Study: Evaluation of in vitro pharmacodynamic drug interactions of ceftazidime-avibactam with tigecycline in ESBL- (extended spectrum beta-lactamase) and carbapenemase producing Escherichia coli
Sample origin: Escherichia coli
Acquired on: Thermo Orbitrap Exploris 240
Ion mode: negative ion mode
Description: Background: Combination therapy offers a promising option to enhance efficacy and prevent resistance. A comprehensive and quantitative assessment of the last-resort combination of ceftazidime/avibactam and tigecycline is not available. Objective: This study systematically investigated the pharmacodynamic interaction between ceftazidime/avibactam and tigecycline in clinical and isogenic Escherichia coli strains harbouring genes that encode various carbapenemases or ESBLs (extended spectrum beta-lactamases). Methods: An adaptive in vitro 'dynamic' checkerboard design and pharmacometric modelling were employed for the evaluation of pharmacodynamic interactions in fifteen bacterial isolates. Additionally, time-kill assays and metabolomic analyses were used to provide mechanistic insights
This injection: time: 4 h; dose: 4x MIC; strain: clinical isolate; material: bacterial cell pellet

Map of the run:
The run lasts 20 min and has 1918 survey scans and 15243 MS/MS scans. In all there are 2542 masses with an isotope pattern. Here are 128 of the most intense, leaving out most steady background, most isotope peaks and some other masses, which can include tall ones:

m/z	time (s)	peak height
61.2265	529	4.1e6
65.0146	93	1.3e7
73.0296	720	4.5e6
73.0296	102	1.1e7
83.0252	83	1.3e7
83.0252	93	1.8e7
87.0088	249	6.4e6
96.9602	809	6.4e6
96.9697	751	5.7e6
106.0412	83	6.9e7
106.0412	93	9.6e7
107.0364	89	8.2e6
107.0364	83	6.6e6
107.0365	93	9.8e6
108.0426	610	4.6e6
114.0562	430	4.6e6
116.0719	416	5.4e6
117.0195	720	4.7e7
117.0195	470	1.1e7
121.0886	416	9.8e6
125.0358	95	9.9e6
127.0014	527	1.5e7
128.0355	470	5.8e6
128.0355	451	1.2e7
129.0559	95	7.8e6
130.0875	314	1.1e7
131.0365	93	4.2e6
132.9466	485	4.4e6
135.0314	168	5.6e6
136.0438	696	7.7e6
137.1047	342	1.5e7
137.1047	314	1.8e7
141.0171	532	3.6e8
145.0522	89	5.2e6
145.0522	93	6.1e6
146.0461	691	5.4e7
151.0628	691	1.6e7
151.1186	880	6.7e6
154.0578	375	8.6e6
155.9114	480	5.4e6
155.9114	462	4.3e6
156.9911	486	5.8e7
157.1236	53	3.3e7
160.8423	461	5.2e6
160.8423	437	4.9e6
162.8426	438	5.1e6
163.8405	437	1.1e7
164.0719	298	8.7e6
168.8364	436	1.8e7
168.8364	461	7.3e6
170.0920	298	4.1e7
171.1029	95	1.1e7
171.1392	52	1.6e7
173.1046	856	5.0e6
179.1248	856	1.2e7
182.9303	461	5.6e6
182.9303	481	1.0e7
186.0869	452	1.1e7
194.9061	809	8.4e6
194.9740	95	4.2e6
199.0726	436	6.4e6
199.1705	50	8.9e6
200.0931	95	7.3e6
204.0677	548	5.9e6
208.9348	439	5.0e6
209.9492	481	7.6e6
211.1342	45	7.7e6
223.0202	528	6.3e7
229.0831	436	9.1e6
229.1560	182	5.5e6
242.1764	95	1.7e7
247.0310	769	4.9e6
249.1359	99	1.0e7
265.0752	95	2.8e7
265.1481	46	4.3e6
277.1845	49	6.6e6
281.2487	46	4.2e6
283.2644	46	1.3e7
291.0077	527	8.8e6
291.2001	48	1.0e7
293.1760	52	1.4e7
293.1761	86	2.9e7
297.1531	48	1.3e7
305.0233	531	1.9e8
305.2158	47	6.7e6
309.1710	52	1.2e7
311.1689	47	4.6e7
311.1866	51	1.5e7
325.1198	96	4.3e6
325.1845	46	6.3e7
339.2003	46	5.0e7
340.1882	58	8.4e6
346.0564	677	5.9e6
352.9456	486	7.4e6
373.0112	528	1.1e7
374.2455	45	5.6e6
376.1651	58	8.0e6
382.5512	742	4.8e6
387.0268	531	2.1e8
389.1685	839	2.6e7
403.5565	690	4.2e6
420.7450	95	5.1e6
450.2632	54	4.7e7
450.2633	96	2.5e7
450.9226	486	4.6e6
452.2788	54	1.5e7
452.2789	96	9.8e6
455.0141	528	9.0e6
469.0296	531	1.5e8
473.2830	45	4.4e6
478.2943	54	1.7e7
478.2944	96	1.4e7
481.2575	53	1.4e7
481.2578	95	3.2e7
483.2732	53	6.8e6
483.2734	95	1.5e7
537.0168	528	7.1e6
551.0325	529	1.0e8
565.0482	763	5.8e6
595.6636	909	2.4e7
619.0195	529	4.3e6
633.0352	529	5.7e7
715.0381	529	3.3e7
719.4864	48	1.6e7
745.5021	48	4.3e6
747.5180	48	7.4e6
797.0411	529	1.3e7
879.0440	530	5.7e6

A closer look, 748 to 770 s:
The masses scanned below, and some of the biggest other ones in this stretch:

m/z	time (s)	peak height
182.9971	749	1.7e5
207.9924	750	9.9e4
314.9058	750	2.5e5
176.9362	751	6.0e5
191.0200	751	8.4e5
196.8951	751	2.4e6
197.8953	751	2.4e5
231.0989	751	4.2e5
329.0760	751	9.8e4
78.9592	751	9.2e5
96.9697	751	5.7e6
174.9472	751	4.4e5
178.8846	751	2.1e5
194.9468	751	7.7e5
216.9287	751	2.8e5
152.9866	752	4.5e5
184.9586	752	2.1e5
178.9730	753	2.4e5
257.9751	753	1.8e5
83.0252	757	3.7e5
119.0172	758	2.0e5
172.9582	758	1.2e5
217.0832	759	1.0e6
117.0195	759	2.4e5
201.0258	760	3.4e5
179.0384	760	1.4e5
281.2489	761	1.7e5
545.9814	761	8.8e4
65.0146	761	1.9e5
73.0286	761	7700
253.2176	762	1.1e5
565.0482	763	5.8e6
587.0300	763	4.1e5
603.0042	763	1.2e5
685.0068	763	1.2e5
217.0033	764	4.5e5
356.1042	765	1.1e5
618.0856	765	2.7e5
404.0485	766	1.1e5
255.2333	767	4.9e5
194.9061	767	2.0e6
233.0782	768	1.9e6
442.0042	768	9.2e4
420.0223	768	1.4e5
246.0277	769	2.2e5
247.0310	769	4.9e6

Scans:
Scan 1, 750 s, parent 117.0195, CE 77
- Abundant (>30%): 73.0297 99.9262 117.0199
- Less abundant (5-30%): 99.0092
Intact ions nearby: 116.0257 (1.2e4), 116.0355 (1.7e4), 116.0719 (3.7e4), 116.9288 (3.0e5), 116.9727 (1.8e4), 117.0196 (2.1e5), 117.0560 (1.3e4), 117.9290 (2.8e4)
The ion is C4H5O4-.

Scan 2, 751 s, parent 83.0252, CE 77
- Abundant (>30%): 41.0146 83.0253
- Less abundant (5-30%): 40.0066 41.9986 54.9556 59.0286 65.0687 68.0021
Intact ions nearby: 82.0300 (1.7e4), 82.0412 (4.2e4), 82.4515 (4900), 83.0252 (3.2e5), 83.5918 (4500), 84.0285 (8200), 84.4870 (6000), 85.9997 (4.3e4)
Likely formula C3H4N2O ([M-H]-, ion C3H3N2O-).
Possible structures for C3H4N2O [M-H]- (probability):
  N-cyanoacetamide, CC(=O)NC#N 43%
  something else 57%

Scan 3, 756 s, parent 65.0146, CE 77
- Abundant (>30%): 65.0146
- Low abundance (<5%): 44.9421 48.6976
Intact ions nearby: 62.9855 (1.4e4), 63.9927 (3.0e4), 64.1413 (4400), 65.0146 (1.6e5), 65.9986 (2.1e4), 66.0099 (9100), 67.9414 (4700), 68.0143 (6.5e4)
Tentative composition C3HN2-. A better scan would help confirm this.

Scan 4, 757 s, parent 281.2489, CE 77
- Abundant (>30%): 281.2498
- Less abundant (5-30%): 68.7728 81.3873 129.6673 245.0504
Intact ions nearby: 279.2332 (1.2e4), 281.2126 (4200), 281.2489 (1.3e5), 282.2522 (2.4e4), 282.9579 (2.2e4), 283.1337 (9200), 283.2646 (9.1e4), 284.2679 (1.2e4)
Tentative composition C18H33O2-. A better scan would help confirm this.

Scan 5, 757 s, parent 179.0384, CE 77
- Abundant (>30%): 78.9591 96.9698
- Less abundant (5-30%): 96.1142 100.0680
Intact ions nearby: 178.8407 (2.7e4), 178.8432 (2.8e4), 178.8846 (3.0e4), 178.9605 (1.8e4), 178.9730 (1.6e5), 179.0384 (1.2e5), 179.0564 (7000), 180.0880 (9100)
Likely inorganic or metal-containing ion. The spectrum may be mixed.

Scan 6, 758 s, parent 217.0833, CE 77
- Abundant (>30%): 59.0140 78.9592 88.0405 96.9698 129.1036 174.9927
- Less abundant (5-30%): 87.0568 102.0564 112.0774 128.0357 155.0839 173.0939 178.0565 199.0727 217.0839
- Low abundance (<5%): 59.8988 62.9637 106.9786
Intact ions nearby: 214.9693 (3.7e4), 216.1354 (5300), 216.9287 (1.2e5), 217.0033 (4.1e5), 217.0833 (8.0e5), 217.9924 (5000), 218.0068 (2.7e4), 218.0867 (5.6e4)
Mass differences fit H2O to 199.0727, CO2 to 173.0939, C5H7NO3 to 88.0405. Likely formula C8H14N2O5 ([M-H]-, ion C8H13N2O5-).
Possible structures for C8H14N2O5 [M-H]- (probability):
  Alanine glutamate, CC(N)C(=O)NC(CCC(=O)O)C(=O)O 22%
  CC(=O)OCC(NC(=O)C(C)N)C(=O)O (in silico) 13%
  something else 65%

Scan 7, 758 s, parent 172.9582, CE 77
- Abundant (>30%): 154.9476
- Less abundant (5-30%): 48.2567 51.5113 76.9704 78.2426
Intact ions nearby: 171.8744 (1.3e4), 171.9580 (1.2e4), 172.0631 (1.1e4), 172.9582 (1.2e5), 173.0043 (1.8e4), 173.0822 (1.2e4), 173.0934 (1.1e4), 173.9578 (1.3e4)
Likely inorganic or metal-containing ion. A better scan would help confirm this.

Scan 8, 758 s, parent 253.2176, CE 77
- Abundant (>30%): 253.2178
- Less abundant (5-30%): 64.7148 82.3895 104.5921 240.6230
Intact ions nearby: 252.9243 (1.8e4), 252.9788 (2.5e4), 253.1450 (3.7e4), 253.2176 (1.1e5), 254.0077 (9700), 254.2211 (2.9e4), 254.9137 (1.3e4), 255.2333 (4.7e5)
The ion is C16H29O2-. A better scan would help confirm this. Much of the strong signal is not assigned to this ion.

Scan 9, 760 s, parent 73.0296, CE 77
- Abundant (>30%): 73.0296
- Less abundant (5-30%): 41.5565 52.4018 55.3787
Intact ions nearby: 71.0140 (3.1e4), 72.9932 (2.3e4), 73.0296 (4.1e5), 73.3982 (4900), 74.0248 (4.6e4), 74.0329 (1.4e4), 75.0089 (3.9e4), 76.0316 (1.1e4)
The ion is C3H5O2-. A better scan would help confirm this.

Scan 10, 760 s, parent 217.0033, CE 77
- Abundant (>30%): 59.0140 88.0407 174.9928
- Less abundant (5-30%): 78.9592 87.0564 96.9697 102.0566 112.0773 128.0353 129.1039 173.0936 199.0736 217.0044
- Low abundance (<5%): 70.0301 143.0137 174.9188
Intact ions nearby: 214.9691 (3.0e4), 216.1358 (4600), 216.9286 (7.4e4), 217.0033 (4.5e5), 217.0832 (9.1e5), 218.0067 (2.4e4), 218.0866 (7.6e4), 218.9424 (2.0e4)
Likely inorganic or metal-containing ion. A better scan would help confirm this. The spectrum may be mixed.

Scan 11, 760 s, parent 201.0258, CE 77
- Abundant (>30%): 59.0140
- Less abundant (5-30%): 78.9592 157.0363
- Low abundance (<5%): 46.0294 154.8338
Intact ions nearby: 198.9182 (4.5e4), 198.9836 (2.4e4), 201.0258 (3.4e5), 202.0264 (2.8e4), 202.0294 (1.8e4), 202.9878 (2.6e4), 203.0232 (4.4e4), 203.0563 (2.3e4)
Tentative formulas, best first: C5H13O4S2-, score 0.09.

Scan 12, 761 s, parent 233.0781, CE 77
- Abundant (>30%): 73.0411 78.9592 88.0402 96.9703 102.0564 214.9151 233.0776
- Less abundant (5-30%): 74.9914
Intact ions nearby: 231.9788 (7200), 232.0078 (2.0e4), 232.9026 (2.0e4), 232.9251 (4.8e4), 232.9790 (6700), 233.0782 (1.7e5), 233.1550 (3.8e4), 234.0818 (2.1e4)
Likely formula C8H14N2O6 ([M-H]-, ion C8H13N2O6-).

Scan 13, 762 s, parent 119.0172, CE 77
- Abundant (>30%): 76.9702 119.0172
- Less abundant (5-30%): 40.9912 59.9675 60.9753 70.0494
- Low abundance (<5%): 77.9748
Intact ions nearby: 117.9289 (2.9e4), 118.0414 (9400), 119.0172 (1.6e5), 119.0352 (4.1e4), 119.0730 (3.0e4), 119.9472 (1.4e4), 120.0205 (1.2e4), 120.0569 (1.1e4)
Mass differences fit C3H6 to 76.9702. Tentative composition C4H7O2S-.

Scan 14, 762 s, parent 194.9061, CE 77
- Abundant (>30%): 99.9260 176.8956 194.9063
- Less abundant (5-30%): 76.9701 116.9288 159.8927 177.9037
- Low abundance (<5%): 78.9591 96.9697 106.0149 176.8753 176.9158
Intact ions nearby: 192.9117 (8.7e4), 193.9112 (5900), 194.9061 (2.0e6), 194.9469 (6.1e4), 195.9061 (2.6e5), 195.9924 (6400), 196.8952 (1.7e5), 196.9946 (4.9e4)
Likely inorganic or metal-containing ion.

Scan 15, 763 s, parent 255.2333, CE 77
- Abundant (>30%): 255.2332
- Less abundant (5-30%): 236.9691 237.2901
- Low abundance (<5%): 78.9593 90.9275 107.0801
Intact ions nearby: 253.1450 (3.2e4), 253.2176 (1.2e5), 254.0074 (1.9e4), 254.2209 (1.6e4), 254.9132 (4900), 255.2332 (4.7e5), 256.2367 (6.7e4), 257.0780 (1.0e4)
The ion is C16H31O2-.

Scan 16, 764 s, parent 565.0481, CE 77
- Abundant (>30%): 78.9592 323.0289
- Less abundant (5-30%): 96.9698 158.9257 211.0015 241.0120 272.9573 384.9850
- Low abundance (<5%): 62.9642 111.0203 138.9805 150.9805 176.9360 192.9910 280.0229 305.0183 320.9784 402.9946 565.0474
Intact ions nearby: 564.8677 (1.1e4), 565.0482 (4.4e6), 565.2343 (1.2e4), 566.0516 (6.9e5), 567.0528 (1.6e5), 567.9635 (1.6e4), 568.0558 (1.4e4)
Diagnostic: 78.9592 metaphosphate. Putatively Uridine diphosphate glucose (C15H24N2O17P2, [M-H]-): O=c1ccn(C2OC(COP(=O)(O)OP(=O)(O)OC3OC(CO)C(O)C(O)C3O)C(O)C2O)c(=O)[nH]1 A positional isomer or stereoisomer could give the same spectrum.

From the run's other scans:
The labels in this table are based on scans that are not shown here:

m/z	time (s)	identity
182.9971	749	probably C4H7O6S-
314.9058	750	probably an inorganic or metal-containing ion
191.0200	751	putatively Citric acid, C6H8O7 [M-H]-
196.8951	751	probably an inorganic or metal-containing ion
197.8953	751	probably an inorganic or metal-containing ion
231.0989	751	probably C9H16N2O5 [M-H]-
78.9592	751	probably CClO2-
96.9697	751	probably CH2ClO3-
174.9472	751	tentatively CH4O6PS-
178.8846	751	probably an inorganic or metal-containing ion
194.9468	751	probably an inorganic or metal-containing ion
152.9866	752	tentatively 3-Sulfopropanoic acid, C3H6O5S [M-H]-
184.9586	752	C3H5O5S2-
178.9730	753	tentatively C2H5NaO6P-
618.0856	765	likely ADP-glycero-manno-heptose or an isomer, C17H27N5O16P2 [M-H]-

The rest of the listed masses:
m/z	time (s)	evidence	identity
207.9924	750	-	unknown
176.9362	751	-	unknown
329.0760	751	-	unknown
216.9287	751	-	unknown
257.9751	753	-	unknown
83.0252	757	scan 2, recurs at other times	probably C3H4N2O [M-H]- (perhaps background, or a peak's tail)
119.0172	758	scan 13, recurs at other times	tentatively C4H7O2S- (perhaps background, or a peak's tail)
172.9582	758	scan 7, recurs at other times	probably an inorganic or metal-containing ion (perhaps background, or a peak's tail)
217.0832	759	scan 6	probably C8H14N2O5 [M-H]-
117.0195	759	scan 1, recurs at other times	C4H5O4- (perhaps background, or a peak's tail)
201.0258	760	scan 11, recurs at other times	unknown (perhaps background, or a peak's tail)
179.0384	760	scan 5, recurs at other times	probably an inorganic or metal-containing ion (perhaps background, or a peak's tail)
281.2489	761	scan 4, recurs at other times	tentatively C18H33O2- (perhaps background, or a peak's tail)
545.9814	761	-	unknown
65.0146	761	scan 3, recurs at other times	tentatively C3HN2- (perhaps background, or a peak's tail)
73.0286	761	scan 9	probably C3H5O2-
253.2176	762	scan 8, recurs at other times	probably C16H29O2- (the spectrum may be mixed) (perhaps background, or a peak's tail)
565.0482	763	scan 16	putatively Uridine diphosphate glucose or an isomer, C15H24N2O17P2 [M-H]-
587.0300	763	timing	probably [M+Na-2H]- of the molecule that gives 565.0482 (putatively Uridine diphosphate glucose or an isomer)
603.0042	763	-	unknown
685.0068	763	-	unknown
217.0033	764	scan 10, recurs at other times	probably an inorganic or metal-containing ion (perhaps background, or a peak's tail)
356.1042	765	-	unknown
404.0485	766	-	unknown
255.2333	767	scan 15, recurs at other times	probably C16H31O2- (perhaps background, or a peak's tail)
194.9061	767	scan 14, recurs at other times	probably an inorganic or metal-containing ion (perhaps background, or a peak's tail)
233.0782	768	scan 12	probably C8H14N2O6 [M-H]-
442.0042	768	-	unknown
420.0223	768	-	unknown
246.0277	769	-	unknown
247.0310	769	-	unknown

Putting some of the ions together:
- At 763 s, 2 masses probably come from one molecule, putatively Uridine diphosphate glucose or an isomer (C15H24N2O17P2): 565.0482 [M-H]- and 587.0300 [M+Na-2H]-.